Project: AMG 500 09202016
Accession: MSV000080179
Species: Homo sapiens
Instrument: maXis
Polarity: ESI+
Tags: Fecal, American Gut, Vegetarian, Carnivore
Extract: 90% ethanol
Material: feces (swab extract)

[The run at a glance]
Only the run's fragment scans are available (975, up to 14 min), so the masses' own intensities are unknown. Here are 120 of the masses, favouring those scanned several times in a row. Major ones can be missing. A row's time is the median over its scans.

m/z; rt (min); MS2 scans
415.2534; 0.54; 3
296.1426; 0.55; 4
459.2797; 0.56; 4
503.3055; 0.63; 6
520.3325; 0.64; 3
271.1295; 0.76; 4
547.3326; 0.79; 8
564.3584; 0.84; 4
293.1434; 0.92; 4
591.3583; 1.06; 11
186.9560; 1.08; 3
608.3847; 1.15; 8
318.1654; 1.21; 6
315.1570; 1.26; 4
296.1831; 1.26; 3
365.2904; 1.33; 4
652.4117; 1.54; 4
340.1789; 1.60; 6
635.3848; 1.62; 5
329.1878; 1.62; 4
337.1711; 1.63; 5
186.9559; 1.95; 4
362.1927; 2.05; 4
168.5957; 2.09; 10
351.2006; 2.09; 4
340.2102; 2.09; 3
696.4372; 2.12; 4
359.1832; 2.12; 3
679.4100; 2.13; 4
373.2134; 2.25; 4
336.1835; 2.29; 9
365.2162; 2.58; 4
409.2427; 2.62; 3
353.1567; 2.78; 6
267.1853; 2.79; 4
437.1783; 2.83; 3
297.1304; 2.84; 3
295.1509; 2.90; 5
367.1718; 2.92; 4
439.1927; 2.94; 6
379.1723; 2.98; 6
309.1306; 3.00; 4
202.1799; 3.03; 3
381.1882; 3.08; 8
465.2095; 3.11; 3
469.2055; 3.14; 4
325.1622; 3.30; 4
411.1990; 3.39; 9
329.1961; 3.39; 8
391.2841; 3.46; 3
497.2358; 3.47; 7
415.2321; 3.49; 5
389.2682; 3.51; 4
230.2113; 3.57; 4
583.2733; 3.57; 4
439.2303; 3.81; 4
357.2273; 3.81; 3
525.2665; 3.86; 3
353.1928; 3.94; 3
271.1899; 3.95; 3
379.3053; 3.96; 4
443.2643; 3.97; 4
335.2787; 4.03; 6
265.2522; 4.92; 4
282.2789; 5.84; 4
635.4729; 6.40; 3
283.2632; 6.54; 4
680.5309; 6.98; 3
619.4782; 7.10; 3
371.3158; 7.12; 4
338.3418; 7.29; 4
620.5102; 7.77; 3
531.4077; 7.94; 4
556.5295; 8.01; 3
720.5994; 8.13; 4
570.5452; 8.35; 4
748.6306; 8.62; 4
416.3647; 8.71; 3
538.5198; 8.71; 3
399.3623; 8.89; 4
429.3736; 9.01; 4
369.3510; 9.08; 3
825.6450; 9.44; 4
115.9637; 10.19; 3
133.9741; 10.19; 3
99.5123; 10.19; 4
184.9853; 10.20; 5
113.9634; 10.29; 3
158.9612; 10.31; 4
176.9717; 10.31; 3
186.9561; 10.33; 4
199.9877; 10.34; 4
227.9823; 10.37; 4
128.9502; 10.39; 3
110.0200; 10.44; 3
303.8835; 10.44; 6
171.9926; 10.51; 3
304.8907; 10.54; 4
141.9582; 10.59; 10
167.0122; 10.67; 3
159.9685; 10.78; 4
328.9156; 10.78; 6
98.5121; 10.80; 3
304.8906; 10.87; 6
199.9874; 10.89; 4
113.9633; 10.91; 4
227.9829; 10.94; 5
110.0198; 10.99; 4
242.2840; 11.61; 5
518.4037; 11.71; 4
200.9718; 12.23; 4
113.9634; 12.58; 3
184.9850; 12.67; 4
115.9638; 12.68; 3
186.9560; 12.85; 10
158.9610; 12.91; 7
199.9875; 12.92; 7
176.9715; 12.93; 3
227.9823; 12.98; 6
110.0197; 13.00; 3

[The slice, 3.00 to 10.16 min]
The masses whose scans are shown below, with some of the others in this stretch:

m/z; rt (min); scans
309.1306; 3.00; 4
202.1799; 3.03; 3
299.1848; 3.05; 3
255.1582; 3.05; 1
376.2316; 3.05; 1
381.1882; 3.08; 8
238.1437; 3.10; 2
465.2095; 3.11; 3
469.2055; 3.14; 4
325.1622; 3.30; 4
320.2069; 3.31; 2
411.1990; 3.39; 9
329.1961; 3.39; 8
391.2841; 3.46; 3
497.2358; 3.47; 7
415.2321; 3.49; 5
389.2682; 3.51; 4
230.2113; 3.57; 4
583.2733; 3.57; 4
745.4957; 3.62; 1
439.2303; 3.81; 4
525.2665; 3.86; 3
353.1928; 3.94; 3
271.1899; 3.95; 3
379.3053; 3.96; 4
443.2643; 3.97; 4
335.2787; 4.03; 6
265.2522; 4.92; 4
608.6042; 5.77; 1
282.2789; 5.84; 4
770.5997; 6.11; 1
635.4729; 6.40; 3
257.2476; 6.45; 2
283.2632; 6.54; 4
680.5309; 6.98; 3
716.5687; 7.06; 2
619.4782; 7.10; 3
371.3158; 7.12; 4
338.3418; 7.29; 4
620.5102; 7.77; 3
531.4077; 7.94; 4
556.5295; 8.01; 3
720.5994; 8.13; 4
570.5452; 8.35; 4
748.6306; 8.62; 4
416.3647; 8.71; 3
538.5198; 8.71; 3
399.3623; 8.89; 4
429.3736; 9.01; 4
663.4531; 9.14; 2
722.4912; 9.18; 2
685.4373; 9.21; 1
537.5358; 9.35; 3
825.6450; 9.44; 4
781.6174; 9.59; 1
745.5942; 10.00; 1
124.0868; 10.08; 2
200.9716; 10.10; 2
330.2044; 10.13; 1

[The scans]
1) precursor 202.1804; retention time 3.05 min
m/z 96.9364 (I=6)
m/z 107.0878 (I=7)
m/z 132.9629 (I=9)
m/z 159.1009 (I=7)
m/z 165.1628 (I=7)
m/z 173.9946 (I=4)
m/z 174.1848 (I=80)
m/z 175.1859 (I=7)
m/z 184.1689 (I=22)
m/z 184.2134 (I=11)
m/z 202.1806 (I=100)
Ion C11H24NO2+, likely [M+H]+ of C11H23NO2; structure open. This scan alone may not settle the call.

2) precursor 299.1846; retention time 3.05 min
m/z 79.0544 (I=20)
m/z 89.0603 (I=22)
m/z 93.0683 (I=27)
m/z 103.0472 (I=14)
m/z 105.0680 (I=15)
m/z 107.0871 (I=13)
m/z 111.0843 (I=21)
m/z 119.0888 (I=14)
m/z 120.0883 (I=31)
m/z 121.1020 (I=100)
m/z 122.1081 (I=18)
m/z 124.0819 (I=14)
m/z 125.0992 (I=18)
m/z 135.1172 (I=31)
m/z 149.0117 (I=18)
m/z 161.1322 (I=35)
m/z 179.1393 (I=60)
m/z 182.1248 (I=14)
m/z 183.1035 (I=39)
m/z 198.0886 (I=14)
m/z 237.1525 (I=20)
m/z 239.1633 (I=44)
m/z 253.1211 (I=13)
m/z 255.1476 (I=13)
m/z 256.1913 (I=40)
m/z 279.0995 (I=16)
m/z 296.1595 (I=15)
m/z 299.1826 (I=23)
Peaks explained: 239.1633 C14H23O3+, 161.1322 C12H17+, 135.1172 C10H15+, 89.0603 C4H9O2+, 79.0544 C6H7+. Tentative composition C16H27O5+. Much of the strong signal is not assigned to this ion.

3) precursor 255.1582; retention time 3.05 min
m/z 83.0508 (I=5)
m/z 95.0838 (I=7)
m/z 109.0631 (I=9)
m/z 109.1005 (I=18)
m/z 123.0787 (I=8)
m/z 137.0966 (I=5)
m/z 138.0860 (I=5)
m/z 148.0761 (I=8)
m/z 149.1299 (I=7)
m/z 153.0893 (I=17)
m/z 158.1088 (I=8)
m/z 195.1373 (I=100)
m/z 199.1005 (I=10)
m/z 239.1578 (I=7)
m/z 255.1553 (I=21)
Assigned product ions: 195.1373 C12H19O2+, 137.0966 C9H13O+, 109.1005 C8H13+. Tentative composition C14H23O4+.

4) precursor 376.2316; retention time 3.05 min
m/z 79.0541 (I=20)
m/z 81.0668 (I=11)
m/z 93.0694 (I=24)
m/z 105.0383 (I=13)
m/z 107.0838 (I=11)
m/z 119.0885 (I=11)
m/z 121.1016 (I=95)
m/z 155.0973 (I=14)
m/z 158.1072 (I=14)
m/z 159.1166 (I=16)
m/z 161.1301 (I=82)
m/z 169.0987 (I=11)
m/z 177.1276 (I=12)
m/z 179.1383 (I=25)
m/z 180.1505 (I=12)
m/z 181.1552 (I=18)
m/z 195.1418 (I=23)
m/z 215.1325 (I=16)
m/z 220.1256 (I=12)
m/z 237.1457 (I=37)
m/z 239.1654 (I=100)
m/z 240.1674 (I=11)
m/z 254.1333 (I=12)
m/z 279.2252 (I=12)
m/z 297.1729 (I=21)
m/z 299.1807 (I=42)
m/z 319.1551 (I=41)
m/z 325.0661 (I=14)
Tentative composition C18H34NO7+. This scan alone may not settle the call. Much of the strong signal is not assigned to this ion.

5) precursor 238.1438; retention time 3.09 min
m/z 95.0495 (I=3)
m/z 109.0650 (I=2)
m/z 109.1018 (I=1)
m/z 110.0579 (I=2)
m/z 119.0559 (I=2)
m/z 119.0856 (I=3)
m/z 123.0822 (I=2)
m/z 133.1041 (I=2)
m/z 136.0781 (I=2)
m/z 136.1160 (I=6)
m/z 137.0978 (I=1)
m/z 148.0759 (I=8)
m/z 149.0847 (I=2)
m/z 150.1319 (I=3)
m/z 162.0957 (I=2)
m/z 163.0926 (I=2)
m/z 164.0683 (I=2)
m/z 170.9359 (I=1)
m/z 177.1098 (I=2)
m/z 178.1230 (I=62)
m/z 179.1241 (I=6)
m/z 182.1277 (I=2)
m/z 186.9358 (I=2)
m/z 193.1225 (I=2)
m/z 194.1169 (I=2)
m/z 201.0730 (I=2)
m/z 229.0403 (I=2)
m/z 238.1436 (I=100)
Ion C13H20NO3+, likely [M+H]+ of C13H19NO3; structure open. This scan alone may not settle the call.

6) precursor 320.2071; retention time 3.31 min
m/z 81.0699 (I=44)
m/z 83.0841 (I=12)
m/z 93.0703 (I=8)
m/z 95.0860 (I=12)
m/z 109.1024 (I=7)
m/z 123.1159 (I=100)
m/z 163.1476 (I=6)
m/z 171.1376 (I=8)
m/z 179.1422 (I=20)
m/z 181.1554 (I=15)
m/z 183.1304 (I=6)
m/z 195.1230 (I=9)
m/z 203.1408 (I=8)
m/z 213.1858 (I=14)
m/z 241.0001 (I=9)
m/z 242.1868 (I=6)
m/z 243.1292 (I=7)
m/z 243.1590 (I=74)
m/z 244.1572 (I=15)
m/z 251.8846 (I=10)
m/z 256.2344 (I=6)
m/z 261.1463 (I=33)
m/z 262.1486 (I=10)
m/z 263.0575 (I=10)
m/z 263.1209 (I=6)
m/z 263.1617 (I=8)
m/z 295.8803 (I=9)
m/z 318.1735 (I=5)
Assigned ions: 243.1590 C13H23O4+, 179.1422 C12H19O+, 123.1159 C9H15+, 81.0699 C6H9+. Ion C15H30NO6+, likely [M+NH4]+ of C15H26O6; structure open.

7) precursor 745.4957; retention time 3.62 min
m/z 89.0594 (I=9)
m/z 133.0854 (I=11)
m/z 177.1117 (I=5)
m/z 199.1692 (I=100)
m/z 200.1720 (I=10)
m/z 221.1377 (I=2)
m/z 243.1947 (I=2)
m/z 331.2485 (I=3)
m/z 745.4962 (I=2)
Peaks explained: 199.1692 C12H23O2+, 177.1117 C8H17O4+, 133.0854 C6H13O3+, 89.0594 C4H9O2+. Tentatively CCCCCCCCCC(=O)OCCOCCOCCOCCOCCOCCOCCOCCOCCOCCOCCOCCOCCO (C36H72O15, [M+H]+).
Candidates for C36H72O15 [M+H]+, with the chance of each: CCCCCCCCCC(=O)OCCOCCOCCOCCOCCOCCOCCOCCOCCOCCOCCOCCOCCO, p=0.53; other, p=0.47

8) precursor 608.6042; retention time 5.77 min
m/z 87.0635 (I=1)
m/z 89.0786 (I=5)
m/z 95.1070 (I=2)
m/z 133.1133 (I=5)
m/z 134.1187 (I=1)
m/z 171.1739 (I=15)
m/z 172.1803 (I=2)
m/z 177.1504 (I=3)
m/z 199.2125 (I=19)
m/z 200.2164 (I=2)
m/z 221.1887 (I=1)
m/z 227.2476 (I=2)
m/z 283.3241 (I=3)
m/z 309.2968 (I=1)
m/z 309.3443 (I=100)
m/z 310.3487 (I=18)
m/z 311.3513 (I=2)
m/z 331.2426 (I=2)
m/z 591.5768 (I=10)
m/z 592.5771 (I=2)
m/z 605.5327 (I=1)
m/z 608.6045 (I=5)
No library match. No formula scored well. Precursor loses NH3 to 591.5768. Fragments with one fitting formula: 171.1739 C11H23O+.

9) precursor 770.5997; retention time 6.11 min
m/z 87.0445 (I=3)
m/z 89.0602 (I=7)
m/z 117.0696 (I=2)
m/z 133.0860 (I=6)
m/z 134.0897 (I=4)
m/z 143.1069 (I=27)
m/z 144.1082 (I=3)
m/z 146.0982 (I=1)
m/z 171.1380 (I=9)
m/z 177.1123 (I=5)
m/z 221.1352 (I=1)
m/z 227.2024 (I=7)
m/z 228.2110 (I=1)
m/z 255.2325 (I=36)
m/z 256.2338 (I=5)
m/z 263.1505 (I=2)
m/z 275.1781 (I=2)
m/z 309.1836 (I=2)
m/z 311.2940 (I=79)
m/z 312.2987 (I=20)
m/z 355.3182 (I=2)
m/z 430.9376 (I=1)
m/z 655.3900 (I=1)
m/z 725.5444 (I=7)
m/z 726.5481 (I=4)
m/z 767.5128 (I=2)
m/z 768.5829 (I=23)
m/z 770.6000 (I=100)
Fragment formulas: 311.2940 C20H39O2+, 177.1123 C8H17O4+, 171.1380 C10H19O2+, 143.1069 C8H15O2+, 133.0860 C6H13O3+, 89.0602 C4H9O2+. [M+NH4]+ of C40H80O12; a weak lead is CCCCCCCCCCCCCCCCCC(=O)OCCOCCOCCOCCOCCOCCOCCOCCOCCOCCOCC or something close to it.

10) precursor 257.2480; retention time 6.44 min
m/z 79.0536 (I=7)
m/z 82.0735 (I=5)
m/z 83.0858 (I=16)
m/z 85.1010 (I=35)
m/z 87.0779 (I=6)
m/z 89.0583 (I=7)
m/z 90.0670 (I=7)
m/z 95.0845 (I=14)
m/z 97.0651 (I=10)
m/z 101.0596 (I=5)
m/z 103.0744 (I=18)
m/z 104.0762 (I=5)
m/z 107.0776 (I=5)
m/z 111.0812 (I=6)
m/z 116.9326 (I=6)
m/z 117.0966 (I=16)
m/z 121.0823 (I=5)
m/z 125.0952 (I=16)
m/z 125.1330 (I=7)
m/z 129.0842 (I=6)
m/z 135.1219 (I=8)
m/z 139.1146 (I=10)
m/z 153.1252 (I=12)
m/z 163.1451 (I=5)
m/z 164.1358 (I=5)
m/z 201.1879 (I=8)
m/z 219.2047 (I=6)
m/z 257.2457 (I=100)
Peaks explained: 103.0744 C5H11O2+, 85.1010 C6H13+. Composition C16H33O2+; not identified further.
Candidates for C16H32O2 [M+H]+, with the chance of each: Methyl pentadecanoate, CCCCCCCCCCCCCCC(=O)OC, p=0.33; Tetradecyl acetate, CCCCCCCCCCCCCCOC(C)=O, p=0.04; Palmitic acid, CCCCCCCCCCCCCCCC(=O)O, p=0.03; other, p=0.60

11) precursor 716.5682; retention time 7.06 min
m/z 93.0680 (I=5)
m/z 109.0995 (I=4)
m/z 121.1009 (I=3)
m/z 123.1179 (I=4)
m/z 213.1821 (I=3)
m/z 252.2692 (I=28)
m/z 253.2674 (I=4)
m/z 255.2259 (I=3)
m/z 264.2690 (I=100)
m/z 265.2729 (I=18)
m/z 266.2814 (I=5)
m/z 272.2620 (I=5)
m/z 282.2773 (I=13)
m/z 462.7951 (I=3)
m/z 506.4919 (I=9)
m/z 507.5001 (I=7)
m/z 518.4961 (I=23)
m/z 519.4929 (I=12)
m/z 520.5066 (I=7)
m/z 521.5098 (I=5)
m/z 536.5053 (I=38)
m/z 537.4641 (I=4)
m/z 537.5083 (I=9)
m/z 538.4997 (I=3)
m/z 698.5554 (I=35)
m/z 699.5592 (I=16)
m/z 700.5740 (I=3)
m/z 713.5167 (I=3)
Fragments: 698.5554 C40H76NO8+, 264.2690 C18H34N+. Ion C40H78NO9+, likely [M+H]+ of C40H77NO9; structure open.

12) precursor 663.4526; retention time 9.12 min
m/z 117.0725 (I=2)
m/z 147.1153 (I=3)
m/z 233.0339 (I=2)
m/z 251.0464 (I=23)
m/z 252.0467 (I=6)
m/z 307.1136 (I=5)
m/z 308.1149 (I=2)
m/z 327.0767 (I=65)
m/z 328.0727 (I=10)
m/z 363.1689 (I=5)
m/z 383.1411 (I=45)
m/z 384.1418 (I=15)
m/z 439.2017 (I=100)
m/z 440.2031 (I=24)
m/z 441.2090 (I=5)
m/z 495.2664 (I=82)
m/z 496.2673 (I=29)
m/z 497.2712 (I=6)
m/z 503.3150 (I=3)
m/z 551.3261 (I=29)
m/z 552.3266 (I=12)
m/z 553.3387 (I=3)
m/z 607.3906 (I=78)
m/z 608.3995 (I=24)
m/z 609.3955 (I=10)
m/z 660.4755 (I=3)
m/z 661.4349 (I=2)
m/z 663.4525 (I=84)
Losses: C4H8 (butene) to 607.3906. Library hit: Tris(2,4-di-tert-butylphenyl)phosphate; C42H63O4P; [M+H]+; CC(C)(C)c1ccc(OP(=O)(Oc2ccc(C(C)(C)C)cc2C(C)(C)C)Oc2ccc(C(C)(C)C)cc2C(C)(C)C)c(C(C)(C)C)c1. No standard was run, so an isomer is possible.

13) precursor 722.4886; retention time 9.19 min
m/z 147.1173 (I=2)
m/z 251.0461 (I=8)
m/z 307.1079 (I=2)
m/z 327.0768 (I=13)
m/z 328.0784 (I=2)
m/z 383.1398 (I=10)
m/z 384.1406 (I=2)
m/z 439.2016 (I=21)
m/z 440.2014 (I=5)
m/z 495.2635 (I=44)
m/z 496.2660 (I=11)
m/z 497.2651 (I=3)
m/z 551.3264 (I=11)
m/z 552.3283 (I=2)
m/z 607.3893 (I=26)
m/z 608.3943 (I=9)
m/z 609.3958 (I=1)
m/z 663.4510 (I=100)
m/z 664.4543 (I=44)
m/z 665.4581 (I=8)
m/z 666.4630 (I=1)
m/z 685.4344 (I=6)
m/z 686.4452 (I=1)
Tentative composition C44H69NO5P+.

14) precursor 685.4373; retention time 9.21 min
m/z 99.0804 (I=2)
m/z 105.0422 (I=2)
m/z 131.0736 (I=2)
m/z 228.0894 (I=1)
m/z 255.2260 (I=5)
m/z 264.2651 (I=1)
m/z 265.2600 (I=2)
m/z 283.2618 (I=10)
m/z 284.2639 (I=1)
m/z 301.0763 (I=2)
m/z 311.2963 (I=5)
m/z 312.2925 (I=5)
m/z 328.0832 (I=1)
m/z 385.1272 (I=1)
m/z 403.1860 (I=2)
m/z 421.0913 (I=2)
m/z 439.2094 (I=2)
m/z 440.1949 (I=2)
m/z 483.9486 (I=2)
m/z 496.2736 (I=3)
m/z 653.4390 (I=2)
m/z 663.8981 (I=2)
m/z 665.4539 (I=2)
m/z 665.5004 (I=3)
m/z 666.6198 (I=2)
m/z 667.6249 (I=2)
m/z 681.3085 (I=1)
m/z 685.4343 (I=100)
Comes out with scan 12, and together they fit one molecule, C42H63O4P, as [M+H]+ there and [M+Na]+ here. The ion is then C42H63NaO4P+.

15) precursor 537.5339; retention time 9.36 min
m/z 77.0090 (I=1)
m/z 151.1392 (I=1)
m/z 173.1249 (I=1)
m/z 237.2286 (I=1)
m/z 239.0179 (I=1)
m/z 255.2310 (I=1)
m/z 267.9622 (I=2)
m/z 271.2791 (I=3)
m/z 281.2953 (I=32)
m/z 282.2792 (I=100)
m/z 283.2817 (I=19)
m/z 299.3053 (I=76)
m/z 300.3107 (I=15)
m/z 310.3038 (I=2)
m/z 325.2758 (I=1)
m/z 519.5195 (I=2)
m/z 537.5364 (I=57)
Assigned product ions: 299.3053 C18H39N2O+, 282.2792 C18H36NO+, 281.2953 C18H37N2+. [M+H]+ of C34H68N2O2; a weak lead is N-[2-(hexadecanoylamino)ethyl]hexadecanamide, CCCCCCCCCCCCCCCC(=O)NCCNC(=O)CCCCCCCCCCCCCCC or something close to it. Likely class: Fatty Acyls.

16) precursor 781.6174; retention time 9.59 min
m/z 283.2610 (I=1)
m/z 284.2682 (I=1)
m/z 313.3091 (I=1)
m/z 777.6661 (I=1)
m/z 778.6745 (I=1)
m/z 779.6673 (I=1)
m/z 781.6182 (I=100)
Tentative composition C44H86NaO9+. This scan alone may not settle the call.

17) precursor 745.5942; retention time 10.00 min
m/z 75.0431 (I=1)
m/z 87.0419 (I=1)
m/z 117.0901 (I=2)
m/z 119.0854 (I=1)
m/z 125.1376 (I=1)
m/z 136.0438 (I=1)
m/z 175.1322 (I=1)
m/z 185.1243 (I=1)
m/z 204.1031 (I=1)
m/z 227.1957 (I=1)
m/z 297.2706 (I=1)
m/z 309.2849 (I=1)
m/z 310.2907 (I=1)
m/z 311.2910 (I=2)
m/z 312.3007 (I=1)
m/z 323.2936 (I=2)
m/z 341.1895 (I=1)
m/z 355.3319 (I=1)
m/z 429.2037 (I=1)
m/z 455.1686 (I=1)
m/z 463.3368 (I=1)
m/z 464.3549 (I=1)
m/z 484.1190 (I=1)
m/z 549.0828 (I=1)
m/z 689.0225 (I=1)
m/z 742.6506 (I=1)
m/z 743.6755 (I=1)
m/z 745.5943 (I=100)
Tentative composition C44H82NaO7+. Another ion of the same compound would help confirm this.

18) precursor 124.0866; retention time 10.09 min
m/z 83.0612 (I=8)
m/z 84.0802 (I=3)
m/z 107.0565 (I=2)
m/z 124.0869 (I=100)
Composition C6H10N3+; not identified further.

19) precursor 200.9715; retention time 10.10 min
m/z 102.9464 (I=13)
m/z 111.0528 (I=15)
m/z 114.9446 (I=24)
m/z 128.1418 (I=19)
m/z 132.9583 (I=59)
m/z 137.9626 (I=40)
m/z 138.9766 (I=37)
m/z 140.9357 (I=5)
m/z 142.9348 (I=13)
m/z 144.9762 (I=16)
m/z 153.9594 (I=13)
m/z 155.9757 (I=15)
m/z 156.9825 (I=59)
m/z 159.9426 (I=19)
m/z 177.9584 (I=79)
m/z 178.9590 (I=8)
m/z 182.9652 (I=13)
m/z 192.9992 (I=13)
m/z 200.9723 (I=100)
Reads as inorganic or metal-containing ion.

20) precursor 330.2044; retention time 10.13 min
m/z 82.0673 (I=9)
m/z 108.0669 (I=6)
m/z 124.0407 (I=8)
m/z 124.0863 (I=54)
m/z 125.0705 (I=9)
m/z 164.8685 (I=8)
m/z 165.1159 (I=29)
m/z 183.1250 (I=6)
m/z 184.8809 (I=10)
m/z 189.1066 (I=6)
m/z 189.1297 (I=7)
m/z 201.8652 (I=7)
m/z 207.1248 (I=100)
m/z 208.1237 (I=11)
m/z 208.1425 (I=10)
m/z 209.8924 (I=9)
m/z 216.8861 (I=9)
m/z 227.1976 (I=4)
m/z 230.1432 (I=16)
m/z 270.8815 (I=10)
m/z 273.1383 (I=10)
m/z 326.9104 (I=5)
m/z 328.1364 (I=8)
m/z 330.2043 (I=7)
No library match. No formula scored well. Fragments with one fitting formula: 125.0705 C6H9N2O+, 124.0863 C6H10N3+.

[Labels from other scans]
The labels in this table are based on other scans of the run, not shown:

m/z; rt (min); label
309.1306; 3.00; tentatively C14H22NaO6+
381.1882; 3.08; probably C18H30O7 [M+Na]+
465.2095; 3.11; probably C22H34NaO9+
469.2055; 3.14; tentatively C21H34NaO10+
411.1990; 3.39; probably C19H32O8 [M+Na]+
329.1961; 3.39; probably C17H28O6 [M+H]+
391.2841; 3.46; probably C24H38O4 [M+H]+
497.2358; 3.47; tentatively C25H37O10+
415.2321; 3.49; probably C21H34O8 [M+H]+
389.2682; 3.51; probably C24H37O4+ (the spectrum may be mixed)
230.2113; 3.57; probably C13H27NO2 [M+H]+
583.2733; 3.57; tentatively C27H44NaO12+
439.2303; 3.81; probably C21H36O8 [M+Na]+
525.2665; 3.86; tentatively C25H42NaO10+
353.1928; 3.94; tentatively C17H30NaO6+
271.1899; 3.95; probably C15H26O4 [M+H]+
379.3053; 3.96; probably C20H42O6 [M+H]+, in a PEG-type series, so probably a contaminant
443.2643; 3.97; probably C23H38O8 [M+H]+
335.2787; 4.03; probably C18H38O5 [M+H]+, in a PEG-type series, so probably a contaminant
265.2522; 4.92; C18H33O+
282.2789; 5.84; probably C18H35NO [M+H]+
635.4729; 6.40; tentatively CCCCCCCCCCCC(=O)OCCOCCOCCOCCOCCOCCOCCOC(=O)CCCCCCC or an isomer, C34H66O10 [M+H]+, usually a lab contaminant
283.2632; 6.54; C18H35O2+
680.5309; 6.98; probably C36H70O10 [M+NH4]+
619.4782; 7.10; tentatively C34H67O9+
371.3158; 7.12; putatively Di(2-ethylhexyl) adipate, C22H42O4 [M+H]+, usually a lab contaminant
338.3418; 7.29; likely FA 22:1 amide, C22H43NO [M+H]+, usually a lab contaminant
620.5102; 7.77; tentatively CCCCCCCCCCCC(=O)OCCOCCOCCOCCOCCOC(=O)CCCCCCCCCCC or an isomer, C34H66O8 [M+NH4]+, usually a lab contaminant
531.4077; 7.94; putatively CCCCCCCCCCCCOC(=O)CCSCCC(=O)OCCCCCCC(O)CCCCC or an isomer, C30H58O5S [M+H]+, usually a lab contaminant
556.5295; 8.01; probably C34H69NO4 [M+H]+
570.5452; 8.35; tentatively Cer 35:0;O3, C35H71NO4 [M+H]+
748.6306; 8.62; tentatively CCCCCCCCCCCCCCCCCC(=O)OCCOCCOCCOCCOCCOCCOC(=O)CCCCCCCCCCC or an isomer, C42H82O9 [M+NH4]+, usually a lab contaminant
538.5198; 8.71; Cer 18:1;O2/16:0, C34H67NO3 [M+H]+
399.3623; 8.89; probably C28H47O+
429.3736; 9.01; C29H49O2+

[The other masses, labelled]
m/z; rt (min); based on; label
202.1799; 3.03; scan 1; probably C11H23NO2 [M+H]+
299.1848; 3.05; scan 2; tentatively C16H27O5+ (the spectrum may be mixed)
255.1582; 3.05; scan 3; tentatively C14H23O4+
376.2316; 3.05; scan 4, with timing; probably [M+NH4]+ of the molecule that gives 381.1882 (C18H30O7)
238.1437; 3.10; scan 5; probably C13H19NO3 [M+H]+
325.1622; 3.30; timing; probably [M+Na]+ of the molecule that gives 320.2069 (C15H26O6)
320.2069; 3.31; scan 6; probably C15H26O6 [M+NH4]+
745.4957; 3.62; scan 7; tentatively CCCCCCCCCC(=O)OCCOCCOCCOCCOCCOCCOCCOCCOCCOCCOCCOCCOCCO, C36H72O15 [M+H]+, usually a lab contaminant
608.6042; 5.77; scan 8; not assigned
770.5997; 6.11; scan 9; tentatively CCCCCCCCCCCCCCCCCC(=O)OCCOCCOCCOCCOCCOCCOCCOCCOCCOCCOCC or an isomer, C40H80O12 [M+NH4]+, usually a lab contaminant
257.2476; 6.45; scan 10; C16H33O2+
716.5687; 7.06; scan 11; probably C40H77NO9 [M+H]+
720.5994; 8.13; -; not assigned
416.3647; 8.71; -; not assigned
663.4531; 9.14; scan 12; putatively Tris(2,4-di-tert-butylphenyl)phosphate, C42H63O4P [M+H]+, usually a lab contaminant
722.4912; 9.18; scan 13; tentatively C44H69NO5P+
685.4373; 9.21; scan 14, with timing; probably [M+Na]+ of the molecule that gives 663.4531 (putatively Tris(2,4-di-tert-butylphenyl)phosphate), usually a lab contaminant
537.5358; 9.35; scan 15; tentatively N-[2-(hexadecanoylamino)ethyl]hexadecanamide or an isomer, C34H68N2O2 [M+H]+, usually a lab contaminant
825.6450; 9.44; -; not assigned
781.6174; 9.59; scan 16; tentatively C44H86NaO9+
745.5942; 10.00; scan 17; tentatively C44H82NaO7+
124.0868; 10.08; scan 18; probably C6H10N3+
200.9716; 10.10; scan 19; probably an inorganic or metal-containing ion
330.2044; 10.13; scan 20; not assigned

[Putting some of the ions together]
- At 3.08 min, 2 masses probably come from one molecule, C18H30O7: 381.1882 [M+Na]+ and 376.2316 [M+NH4]+.
- At 3.31 min, 2 masses probably come from one molecule, C15H26O6: 320.2069 [M+NH4]+ and 325.1622 [M+Na]+.
- At 9.14 min, 2 masses probably come from one molecule, putatively Tris(2,4-di-tert-butylphenyl)phosphate (C42H63O4P), usually a lab contaminant: 663.4531 [M+H]+ and 685.4373 [M+Na]+.